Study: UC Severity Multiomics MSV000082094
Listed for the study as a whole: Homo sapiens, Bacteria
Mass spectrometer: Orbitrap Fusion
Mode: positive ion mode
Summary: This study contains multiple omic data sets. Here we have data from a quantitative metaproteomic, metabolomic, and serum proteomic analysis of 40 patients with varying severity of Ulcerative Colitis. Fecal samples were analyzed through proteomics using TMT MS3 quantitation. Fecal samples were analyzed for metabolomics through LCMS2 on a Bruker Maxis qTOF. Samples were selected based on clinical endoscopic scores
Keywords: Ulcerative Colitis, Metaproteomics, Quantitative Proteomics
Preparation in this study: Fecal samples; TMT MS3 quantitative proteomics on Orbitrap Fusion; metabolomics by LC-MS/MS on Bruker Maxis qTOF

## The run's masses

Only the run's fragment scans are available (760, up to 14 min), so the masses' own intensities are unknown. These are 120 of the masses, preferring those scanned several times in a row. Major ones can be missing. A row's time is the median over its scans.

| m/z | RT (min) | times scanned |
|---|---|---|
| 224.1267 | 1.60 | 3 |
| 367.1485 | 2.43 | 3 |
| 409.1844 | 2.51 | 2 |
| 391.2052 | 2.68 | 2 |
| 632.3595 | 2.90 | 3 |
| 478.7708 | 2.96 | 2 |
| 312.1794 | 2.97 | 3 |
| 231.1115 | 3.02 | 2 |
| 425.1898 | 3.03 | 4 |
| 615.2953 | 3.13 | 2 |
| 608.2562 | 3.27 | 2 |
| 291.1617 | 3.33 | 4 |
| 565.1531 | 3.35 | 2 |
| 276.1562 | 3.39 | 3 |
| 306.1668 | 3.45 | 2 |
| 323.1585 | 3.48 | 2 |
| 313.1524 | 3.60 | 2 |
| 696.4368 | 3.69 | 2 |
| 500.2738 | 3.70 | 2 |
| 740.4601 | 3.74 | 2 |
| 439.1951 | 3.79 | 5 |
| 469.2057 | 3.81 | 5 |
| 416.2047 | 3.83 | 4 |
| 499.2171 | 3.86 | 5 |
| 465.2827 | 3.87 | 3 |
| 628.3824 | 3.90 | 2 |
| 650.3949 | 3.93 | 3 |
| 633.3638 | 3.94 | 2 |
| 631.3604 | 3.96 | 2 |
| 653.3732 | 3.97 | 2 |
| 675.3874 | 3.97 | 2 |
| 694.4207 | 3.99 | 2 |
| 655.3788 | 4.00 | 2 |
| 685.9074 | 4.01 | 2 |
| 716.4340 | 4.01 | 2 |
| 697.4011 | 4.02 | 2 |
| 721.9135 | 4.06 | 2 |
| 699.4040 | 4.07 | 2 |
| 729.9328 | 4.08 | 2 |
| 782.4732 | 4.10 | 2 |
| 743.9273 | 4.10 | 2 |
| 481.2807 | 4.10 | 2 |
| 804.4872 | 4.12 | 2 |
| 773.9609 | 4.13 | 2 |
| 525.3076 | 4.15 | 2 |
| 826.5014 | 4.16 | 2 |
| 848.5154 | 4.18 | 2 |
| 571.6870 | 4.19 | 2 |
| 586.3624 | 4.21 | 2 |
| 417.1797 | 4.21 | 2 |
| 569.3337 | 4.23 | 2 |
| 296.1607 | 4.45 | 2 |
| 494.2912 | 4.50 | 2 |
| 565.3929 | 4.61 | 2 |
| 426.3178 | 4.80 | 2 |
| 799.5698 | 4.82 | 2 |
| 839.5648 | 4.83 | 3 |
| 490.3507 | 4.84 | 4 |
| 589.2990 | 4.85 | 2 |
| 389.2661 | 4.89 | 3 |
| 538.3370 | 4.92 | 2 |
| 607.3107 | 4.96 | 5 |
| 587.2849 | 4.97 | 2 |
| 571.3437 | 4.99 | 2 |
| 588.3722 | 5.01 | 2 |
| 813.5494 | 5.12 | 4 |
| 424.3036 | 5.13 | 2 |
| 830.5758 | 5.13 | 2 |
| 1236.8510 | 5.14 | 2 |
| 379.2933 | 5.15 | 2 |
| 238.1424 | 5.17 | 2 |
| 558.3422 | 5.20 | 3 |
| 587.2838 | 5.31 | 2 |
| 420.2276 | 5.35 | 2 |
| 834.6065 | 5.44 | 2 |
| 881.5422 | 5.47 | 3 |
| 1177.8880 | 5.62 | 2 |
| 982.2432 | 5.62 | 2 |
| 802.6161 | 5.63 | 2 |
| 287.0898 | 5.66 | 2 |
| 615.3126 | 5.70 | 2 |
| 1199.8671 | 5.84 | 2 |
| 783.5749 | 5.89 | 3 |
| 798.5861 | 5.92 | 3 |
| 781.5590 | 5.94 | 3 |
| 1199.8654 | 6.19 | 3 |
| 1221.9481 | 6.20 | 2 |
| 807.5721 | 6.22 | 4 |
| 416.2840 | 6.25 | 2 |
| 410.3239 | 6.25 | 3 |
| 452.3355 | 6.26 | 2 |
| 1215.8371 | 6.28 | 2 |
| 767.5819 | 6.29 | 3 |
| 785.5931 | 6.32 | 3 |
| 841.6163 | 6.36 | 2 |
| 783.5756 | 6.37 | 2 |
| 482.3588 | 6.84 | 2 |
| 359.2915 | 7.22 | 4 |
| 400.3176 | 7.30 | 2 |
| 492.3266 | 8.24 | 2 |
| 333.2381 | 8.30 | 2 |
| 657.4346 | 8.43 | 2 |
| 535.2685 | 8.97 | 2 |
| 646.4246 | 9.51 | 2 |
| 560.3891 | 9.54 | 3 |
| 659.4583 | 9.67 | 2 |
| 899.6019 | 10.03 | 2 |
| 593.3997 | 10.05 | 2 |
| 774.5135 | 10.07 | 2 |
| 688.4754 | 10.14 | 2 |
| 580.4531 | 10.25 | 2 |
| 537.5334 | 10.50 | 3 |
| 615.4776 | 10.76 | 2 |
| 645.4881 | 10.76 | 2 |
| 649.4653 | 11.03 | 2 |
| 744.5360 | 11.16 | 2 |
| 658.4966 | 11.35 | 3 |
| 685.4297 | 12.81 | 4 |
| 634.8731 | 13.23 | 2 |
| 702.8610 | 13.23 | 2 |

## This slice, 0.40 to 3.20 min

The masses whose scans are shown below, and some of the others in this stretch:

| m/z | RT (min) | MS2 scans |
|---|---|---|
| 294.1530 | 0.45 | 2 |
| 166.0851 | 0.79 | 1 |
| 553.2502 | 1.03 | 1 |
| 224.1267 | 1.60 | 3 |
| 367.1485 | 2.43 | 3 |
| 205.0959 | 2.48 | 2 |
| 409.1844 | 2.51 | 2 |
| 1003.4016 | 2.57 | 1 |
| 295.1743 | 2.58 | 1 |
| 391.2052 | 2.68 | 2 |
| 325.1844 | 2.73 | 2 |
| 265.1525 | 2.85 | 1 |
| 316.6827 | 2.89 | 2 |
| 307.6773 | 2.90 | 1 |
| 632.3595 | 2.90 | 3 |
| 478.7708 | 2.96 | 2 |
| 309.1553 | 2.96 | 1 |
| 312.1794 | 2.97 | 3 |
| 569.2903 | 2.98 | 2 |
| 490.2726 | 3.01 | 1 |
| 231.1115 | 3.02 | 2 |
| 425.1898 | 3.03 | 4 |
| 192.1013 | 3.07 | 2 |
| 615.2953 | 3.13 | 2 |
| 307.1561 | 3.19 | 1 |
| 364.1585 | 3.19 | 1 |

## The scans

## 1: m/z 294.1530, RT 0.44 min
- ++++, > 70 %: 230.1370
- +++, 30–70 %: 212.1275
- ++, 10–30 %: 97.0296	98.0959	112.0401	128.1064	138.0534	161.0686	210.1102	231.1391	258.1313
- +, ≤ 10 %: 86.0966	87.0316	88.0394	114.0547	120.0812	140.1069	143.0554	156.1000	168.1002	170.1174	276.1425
Ion C12H24NO7+, likely [M+H]+ of C12H23NO7; structure open. Likely class: Carboxylic acids and derivatives.
Assigned peaks:
- 86.0966 C5H12N+
- 88.0394 C3H6NO2+
- 98.0959 C6H12N+
- 114.0547 C5H8NO2+
- 120.0812 C8H10N+
- 128.1064 C7H14NO+
- 138.0534 C7H8NO2+
- 140.1069 C8H14NO+
- 156.1000 C8H14NO2+
- 168.1002 C9H14NO2+
- 170.1174 C9H16NO2+
- 210.1102 C11H16NO3+
- 212.1275 C11H18NO3+
- 230.1370 C11H20NO4+ (loss of CH2O2 + H2O)
- 258.1313 C12H20NO5+ (loss of 2 H2O)
- 276.1425 C12H22NO6+ (loss of H2O)

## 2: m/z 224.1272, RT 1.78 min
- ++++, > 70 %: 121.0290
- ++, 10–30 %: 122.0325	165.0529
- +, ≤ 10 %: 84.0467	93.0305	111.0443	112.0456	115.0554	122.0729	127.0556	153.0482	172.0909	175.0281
Tentative composition C12H18NO3+. Likely class: Benzene and substituted derivatives.
Assigned peaks:
- 111.0443 C6H7O2+
- 121.0290 C7H5O2+
- 165.0529 C9H9O3+ (loss of C3H9N)
Ranked candidates for C12H18NO3 [M]+:
- 4-Hydroxybenzoylcholine, C[N+](C)(C)CCOC(=O)c1ccc(O)cc1, p=0.08
- 2-(3-hydroxybenzoyl)oxyethyl-trimethylazanium, C[N+](C)(C)CCOC(=O)c1cccc(O)c1, p=0.07
- none of these, p=0.85

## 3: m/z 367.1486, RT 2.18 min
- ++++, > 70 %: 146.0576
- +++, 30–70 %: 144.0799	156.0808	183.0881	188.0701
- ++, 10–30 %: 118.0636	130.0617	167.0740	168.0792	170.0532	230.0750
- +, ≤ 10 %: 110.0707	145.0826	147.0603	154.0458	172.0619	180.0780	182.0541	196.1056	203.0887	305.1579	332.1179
Tentative: 1-beta-D-Glucopyranosyl-L-tryptophan (C17H22N2O7, [M+H]+), NC(Cc1cn(C2OC(CO)C(O)C(O)C2O)c2ccccc12)C(=O)O, or a close isomer.
Assigned peaks:
- 118.0636 C8H8N+
- 144.0799 C10H10N+
- 156.0808 C11H10N+
- 168.0792 C12H10N+
- 188.0701 C11H10NO2+

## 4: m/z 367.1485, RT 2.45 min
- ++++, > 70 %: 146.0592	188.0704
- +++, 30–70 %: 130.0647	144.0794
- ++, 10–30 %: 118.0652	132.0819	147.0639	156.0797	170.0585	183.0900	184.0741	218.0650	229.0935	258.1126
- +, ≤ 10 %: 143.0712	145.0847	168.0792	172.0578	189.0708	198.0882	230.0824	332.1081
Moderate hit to 1-beta-D-Glucopyranosyl-L-tryptophan, NC(Cc1cn(C2OC(CO)C(O)C(O)C2O)c2ccccc12)C(=O)O; C17H22N2O7 as [M+H]+. The formula is firmer than the structure. (Nucleosides, nucleotides, and analogues / Nucleoside and nucleotide analogues).
Assigned peaks:
- 118.0652 C8H8N+
- 130.0647 C9H8N+
- 144.0794 C10H10N+
- 146.0592 C9H8NO+
- 156.0797 C11H10N+
- 168.0792 C12H10N+
- 170.0585 C11H8NO+
- 183.0900 C12H11N2+
- 188.0704 C11H10NO2+
- 218.0650 C8H12NO6+
- 258.1126 C15H16NO3+
- 332.1081 C17H18NO6+ (loss of H2O + NH3)

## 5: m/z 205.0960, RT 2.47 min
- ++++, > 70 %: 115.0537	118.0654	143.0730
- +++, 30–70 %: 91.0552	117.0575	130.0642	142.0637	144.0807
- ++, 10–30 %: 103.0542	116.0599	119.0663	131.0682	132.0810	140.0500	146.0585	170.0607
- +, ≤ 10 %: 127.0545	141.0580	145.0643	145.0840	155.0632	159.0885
[M+H]+, C11H12N2O2, NC(Cc1c[nH]c2ccccc12)C(=O)O, Tryptophan [level 2]. (Indoles and derivatives).
Assigned peaks:
- 103.0542 C8H7+
- 115.0537 C9H7+ (loss of C2H6N2O2)
- 118.0654 C8H8N+ from *c1c[nH]c2ccccc12
- 127.0545 C10H7+ (loss of CH6N2O2)
- 130.0642 C9H8N+ indolylmethyl (quinolinium)
- 132.0810 C9H10N+ from *Cc1c[nH]c2ccccc12
- 140.0500 C10H6N+
- 142.0637 C10H8N+ (loss of CH5NO2)
- 144.0807 C10H10N+ (loss of CH3NO2)
- 145.0643 C10H9O+ (loss of CH4N2O)
- 146.0585 C9H8NO+ (loss of C2H5NO)

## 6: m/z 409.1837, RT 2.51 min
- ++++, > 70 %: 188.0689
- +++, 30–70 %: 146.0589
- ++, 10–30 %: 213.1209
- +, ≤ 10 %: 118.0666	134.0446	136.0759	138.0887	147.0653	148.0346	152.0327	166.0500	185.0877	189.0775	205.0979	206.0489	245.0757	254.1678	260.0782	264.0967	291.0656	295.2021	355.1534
Ion C22H25N4O4+, likely [M+H]+ of C22H24N4O4; structure open.
Assigned peaks:
- 134.0446 C4H8NO4+
- 136.0759 C8H10NO+
- 146.0589 C9H8NO+
- 148.0346 C3H6N3O4+
- 152.0327 C7H6NO3+
- 166.0500 C8H8NO3+
- 188.0689 C11H10NO2+
- 213.1209 C10H17N2O3+
- 264.0967 C12H14N3O4+
- 291.0656 C18H11O4+
- 355.1534 C22H19N4O+ (loss of 3 H2O)

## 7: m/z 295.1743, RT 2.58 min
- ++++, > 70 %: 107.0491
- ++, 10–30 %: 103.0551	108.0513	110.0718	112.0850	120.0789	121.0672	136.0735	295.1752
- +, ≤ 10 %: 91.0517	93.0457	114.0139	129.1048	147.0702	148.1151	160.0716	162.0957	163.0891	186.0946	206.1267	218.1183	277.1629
Ranked ion formulas (unconfirmed): C14H23N4O3+, score 0.26. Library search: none.

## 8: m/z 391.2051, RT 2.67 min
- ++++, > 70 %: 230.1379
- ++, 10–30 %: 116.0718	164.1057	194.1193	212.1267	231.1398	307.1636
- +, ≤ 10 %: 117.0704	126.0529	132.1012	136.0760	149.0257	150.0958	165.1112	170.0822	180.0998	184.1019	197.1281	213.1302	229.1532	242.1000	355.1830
Ion C17H31N2O8+, likely [M+H]+ of C17H30N2O8; structure open. Likely class: Carboxylic acids and derivatives.
Assigned peaks:
- 126.0529 C6H8NO2+
- 132.1012 C6H14NO2+
- 136.0760 C8H10NO+
- 164.1057 C10H14NO+
- 180.0998 C10H14NO2+
- 212.1267 C11H18NO3+
- 229.1532 C11H21N2O3+
- 230.1379 C11H20NO4+
- 242.1000 C11H16NO5+
- 307.1636 C16H23N2O4+
- 355.1830 C17H27N2O6+ (loss of 2 H2O)
Ranked candidates for C17H30N2O8 [M+H]+:
- CC(C)CC(NCC(=O)C(O)C(O)C(O)CO)C(=O)N1CCCC1C(=O)O (in silico), p=0.17
- CCC(C)C(NCC(=O)C(O)C(O)C(O)CO)C(=O)N1CCCC1C(=O)O (in silico), p=0.03
- none of these, p=0.80

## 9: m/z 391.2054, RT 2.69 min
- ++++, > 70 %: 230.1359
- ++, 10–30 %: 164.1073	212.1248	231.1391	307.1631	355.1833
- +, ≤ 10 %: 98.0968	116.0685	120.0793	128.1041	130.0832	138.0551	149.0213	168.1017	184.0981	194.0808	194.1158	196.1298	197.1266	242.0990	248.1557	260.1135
Ion C17H31N2O8+, likely [M+H]+ of C17H30N2O8; structure open. Likely class: Carboxylic acids and derivatives.
Assigned peaks:
- 138.0551 C7H8NO2+
- 164.1073 C10H14NO+
- 168.1017 C9H14NO2+
- 194.0808 C10H12NO3+
- 194.1158 C11H16NO2+
- 197.1266 C10H17N2O2+
- 230.1359 C11H20NO4+
- 307.1631 C16H23N2O4+
- 355.1833 C17H27N2O6+ (loss of 2 H2O)
Ranked candidates for C17H30N2O8 [M+H]+:
- CC(C)CC(NCC(=O)C(O)C(O)C(O)CO)C(=O)N1CCCC1C(=O)O (in silico), p=0.17
- CCC(C)C(NCC(=O)C(O)C(O)C(O)CO)C(=O)N1CCCC1C(=O)O (in silico), p=0.03
- none of these, p=0.80

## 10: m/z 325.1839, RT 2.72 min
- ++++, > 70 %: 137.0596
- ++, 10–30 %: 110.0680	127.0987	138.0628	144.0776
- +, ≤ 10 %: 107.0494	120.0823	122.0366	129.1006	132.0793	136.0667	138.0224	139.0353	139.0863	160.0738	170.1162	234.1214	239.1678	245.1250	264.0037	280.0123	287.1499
Fragments with one fitting formula: 107.0494 C7H7O+. No confident formula. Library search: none.

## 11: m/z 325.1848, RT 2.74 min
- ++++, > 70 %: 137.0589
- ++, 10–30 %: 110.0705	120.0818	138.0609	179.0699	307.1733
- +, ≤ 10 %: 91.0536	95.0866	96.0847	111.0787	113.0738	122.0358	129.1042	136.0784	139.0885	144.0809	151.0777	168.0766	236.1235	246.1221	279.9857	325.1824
Neutral losses: H2O to 307.1733. Fragments with one fitting formula: 144.0809 C10H10N+, 91.0536 C7H7+. Ranked ion formulas (unconfirmed): C15H25N4O4+, score 0.10. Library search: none.

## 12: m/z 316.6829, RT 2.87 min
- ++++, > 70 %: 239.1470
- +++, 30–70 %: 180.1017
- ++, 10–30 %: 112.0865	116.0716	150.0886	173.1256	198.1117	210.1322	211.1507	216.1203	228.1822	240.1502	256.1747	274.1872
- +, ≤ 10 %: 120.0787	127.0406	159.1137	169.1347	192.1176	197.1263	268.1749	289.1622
No confident formula. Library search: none.

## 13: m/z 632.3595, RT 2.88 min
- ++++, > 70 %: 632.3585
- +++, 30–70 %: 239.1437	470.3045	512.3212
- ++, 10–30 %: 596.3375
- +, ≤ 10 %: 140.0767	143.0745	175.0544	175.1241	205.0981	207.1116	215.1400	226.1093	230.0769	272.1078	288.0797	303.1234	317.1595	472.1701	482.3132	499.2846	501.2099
Neutral losses: 2 H2O to 596.3375, C6H10O5 to 470.3045. No confident formula. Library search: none.

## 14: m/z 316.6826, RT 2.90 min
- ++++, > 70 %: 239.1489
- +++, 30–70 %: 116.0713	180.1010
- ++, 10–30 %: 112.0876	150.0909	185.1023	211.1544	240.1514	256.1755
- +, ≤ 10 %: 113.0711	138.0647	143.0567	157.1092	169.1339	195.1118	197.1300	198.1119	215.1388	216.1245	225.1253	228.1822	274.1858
Fragments with one fitting formula: 116.0713 C5H10NO2+, 113.0711 C5H9N2O+. No confident formula. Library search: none.

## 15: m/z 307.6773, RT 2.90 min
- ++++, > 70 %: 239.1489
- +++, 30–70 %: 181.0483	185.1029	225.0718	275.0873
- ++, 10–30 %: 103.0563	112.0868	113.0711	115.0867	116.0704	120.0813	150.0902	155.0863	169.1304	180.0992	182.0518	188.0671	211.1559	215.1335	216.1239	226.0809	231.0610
No confident formula. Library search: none.

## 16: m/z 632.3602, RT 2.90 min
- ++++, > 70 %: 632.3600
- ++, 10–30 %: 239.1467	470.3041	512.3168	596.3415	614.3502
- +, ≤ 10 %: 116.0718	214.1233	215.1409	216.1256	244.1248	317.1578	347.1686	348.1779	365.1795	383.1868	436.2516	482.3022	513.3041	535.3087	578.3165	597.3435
Neutral losses: H2O to 614.3502, 2 H2O to 596.3415. Ranked ion formulas (unconfirmed): C31H54NO12+, score 0.63. If right, neutral C31H53NO12, [M+H]+. Assuming C31H54NO12+: assigned product ions: 614.3502 C31H52NO11+, 596.3415 C31H50NO10+, 578.3165 C27H48NO12+, 535.3087 C26H47O11+, 513.3041 C27H45O9+, 512.3168 C27H46NO8+, 436.2516 C20H38NO9+, 383.1868 C16H31O10+, 365.1795 C16H29O9+, 347.1686 C16H27O8+, 317.1578 C15H25O7+, 239.1467 C10H23O6+, 215.1409 C15H19O+, 214.1233 C14H16NO+. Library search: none.

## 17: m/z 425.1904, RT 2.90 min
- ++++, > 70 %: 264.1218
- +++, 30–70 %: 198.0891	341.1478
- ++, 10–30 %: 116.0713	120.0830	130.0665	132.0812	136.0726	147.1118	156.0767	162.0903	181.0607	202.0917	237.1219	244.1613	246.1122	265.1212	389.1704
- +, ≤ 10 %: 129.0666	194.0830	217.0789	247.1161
Ion C20H29N2O8+, likely [M+H]+ of C20H28N2O8; structure open. Likely class: Carboxylic acids and derivatives. A better scan would help confirm this.
Assigned peaks:
- 116.0713 C5H10NO2+
- 132.0812 C9H10N+
- 147.1118 C6H15N2O2+
- 162.0903 C10H12NO+
- 181.0607 C8H9N2O3+
- 198.0891 C13H12NO+
- 217.0789 C8H13N2O5+
- 237.1219 C12H17N2O3+
- 246.1122 C14H16NO3+
- 264.1218 C14H18NO4+
- 265.1212 C18H17O2+
- 341.1478 C19H21N2O4+
- 389.1704 C20H25N2O6+ (loss of 2 H2O)
Ranked candidates for C20H28N2O8 [M+H]+:
- O=C(CNC(Cc1ccccc1)C(=O)N1CCCC1C(=O)O)C(O)C(O)C(O)CO (in silico), p=0.17
- O=C(O)C1CCCN1C(=O)C(Cc1ccccc1)NCC1(O)OC(CO)C(O)C1O (in silico), p=0.04
- none of these, p=0.79

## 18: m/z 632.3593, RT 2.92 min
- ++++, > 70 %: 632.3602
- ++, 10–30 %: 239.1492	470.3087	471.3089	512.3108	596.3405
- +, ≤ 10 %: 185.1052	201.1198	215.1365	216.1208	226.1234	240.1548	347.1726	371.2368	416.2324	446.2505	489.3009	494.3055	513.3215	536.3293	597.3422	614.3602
Neutral losses: 2 H2O to 596.3405, C6H10O5 to 470.3087. No confident formula. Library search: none.

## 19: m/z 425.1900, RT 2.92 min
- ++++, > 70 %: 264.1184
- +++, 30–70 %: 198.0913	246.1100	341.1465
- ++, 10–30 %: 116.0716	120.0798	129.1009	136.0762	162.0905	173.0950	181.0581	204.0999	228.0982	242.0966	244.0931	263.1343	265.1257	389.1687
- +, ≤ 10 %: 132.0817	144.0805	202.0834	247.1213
Ion C20H29N2O8+, likely [M+H]+ of C20H28N2O8; structure open. Likely class: Carboxylic acids and derivatives.
Assigned peaks:
- 120.0798 C8H10N+
- 129.1009 C6H13N2O+
- 136.0762 C8H10NO+
- 144.0805 C10H10N+
- 162.0905 C10H12NO+
- 173.0950 C12H13O+
- 198.0913 C13H12NO+
- 202.0834 C12H12NO2+
- 204.0999 C12H14NO2+
- 246.1100 C14H16NO3+
- 247.1213 C17H15N2+
- 265.1257 C11H21O7+
- 341.1465 C19H21N2O4+
- 389.1687 C20H25N2O6+ (loss of 2 H2O)
Ranked candidates for C20H28N2O8 [M+H]+:
- O=C(CNC(Cc1ccccc1)C(=O)N1CCCC1C(=O)O)C(O)C(O)C(O)CO (in silico), p=0.19
- O=C(O)C1CCCN1C(=O)C(Cc1ccccc1)NCC1(O)OC(CO)C(O)C1O (in silico), p=0.04
- none of these, p=0.77

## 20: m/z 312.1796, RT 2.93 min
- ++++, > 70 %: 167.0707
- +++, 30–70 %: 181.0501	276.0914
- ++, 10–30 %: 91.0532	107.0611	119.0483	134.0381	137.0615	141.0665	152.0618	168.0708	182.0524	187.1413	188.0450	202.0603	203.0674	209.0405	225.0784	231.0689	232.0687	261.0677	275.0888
Tentative composition C16H26NO5+. Some main peaks are unassigned, so the spectrum may be mixed.

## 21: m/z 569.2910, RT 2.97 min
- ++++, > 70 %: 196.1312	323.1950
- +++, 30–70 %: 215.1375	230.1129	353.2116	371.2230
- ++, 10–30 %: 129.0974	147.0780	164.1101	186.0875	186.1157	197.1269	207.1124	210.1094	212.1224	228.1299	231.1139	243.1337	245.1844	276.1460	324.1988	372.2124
Tentative composition C25H41N6O9+. The call may need more than this one scan.
Assigned peaks:
- 196.1312 C11H18NO2+
- 197.1269 C10H17N2O2+
- 207.1124 C11H15N2O2+
- 212.1224 C6H18N3O5+
- 215.1375 C10H19N2O3+
- 228.1299 C5H18N5O5+
- 230.1129 C9H16N3O4+
- 245.1844 C12H25N2O3+
- 323.1950 C17H27N2O4+
Ranked candidates for C25H40N6O9 [M+H]+:
- CCC(C)C(NC(=O)C(CCC(=O)O)NC(=O)C1CCCN1C(=O)C1CCCN1)C(=O)NC(CC(N)=O)C(=O)O, p=0.11
- none of these, p=0.89

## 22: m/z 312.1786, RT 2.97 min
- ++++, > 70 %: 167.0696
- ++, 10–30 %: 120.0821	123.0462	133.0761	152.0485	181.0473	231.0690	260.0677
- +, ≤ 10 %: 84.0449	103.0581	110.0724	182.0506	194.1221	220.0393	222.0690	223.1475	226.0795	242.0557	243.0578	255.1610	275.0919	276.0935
Ion C16H26NO5+, likely [M+H]+ of C16H25NO5; structure open.
Assigned peaks:
- 84.0449 C4H6NO+
- 152.0485 C11H6N+
- 167.0696 C9H11O3+
- 181.0473 C9H9O4+

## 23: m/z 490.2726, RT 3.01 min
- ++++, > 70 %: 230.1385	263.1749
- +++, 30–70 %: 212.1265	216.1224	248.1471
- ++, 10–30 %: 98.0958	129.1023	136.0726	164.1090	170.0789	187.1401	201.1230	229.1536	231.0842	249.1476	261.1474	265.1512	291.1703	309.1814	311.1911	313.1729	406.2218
Fragments with one fitting formula: 98.0958 C6H12N+. No confident formula. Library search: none.

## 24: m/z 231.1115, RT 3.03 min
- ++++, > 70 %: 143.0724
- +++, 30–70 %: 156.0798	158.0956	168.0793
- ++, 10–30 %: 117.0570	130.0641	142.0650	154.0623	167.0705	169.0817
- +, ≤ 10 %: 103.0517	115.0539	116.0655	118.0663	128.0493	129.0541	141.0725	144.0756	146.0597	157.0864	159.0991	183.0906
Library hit: Tetrahydroharman-3-carboxylic acid; C13H14N2O2; [M+H]+; CC1NC(C(=O)O)Cc2c1[nH]c1ccccc21. (Alkaloids and derivatives > Harmala alkaloids).
Assigned peaks:
- 115.0539 C9H7+
- 128.0493 C9H6N+
- 130.0641 C9H8N+ indolylmethyl (quinolinium)
- 142.0650 C10H8N+ (loss of C3H7NO2)
- 146.0597 C9H8NO+ (loss of C4H7NO)
- 156.0798 C11H10N+ (loss of C2H5NO2)
- 158.0956 C11H12N+ (loss of C2H3NO2)
- 168.0793 C12H10N+ (loss of CH5NO2)

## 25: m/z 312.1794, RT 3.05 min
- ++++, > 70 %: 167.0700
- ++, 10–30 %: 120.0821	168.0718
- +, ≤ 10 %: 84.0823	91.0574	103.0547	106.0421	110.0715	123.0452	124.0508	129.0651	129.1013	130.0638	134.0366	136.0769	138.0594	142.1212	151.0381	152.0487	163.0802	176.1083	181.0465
Tentative composition C16H26NO5+.
Assigned peaks:
- 167.0700 C9H11O3+

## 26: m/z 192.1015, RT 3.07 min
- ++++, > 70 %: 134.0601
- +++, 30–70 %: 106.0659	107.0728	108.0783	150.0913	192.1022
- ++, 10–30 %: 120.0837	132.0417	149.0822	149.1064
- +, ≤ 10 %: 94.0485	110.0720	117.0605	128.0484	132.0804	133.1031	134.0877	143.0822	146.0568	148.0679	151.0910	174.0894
The ion is C11H14NO2+.
Assigned peaks:
- 128.0484 C9H6N+
- 132.0804 C9H10N+ (loss of C2H4O2)
- 134.0601 C8H8NO+ (loss of C3H6O)
- 150.0913 C9H12NO+ (loss of C2H2O)
- 174.0894 C11H12NO+ (loss of H2O)
- 192.1022 C11H14NO2+ (precursor)

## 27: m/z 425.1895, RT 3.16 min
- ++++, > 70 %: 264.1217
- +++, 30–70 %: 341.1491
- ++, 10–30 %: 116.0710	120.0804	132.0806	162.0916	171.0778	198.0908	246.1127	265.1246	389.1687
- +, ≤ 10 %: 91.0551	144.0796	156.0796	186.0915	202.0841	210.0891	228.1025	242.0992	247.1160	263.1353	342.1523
Ion C20H29N2O8+, likely [M+H]+ of C20H28N2O8; structure open. Likely class: Carboxylic acids and derivatives.
Assigned peaks:
- 91.0551 C7H7+
- 116.0710 C5H10NO2+
- 120.0804 C8H10N+
- 132.0806 C9H10N+
- 144.0796 C10H10N+
- 156.0796 C11H10N+
- 162.0916 C10H12NO+
- 186.0915 C12H12NO+
- 198.0908 C13H12NO+
- 202.0841 C12H12NO2+
- 210.0891 C14H12NO+
- 228.1025 C14H14NO2+
- 242.0992 C11H16NO5+
- 246.1127 C14H16NO3+
- 264.1217 C14H18NO4+
- 341.1491 C19H21N2O4+
- 389.1687 C20H25N2O6+ (loss of 2 H2O)
Ranked candidates for C20H28N2O8 [M+H]+:
- O=C(CNC(Cc1ccccc1)C(=O)N1CCCC1C(=O)O)C(O)C(O)C(O)CO (in silico), p=0.19
- O=C(O)C1CCCN1C(=O)C(Cc1ccccc1)NCC1(O)OC(CO)C(O)C1O (in silico), p=0.04
- none of these, p=0.77

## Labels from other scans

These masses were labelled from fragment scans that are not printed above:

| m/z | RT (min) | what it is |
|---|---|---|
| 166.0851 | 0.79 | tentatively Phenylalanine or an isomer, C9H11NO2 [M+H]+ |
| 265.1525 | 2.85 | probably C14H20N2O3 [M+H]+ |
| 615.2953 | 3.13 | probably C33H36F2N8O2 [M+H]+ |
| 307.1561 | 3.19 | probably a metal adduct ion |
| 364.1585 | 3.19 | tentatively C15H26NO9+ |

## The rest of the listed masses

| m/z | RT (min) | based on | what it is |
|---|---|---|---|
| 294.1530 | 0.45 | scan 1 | probably C12H23NO7 [M+H]+ |
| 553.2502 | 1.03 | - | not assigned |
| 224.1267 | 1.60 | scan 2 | tentatively C12H18NO3+ |
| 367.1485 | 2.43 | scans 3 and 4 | tentatively 1-beta-D-Glucopyranosyl-L-tryptophan or an isomer, C17H22N2O7 [M+H]+ |
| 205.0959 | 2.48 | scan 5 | putatively Tryptophan, C11H12N2O2 [M+H]+ |
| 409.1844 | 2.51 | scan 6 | probably C22H24N4O4 [M+H]+ |
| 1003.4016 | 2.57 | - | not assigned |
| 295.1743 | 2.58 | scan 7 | not assigned |
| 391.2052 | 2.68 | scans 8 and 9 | probably C17H30N2O8 [M+H]+ |
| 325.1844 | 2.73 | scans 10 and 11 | not assigned |
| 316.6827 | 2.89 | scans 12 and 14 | not assigned |
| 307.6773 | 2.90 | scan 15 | not assigned |
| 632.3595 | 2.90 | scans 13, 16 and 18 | not assigned |
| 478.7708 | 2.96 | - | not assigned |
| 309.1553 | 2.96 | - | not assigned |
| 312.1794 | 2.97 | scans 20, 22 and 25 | probably C16H25NO5 [M+H]+ |
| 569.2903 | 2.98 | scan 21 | tentatively C25H41N6O9+ |
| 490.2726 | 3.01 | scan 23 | not assigned |
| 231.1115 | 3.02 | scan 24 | putatively Tetrahydroharman-3-carboxylic acid, C13H14N2O2 [M+H]+ |
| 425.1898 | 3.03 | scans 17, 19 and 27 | probably C20H28N2O8 [M+H]+ |
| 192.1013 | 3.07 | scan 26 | C11H14NO2+ |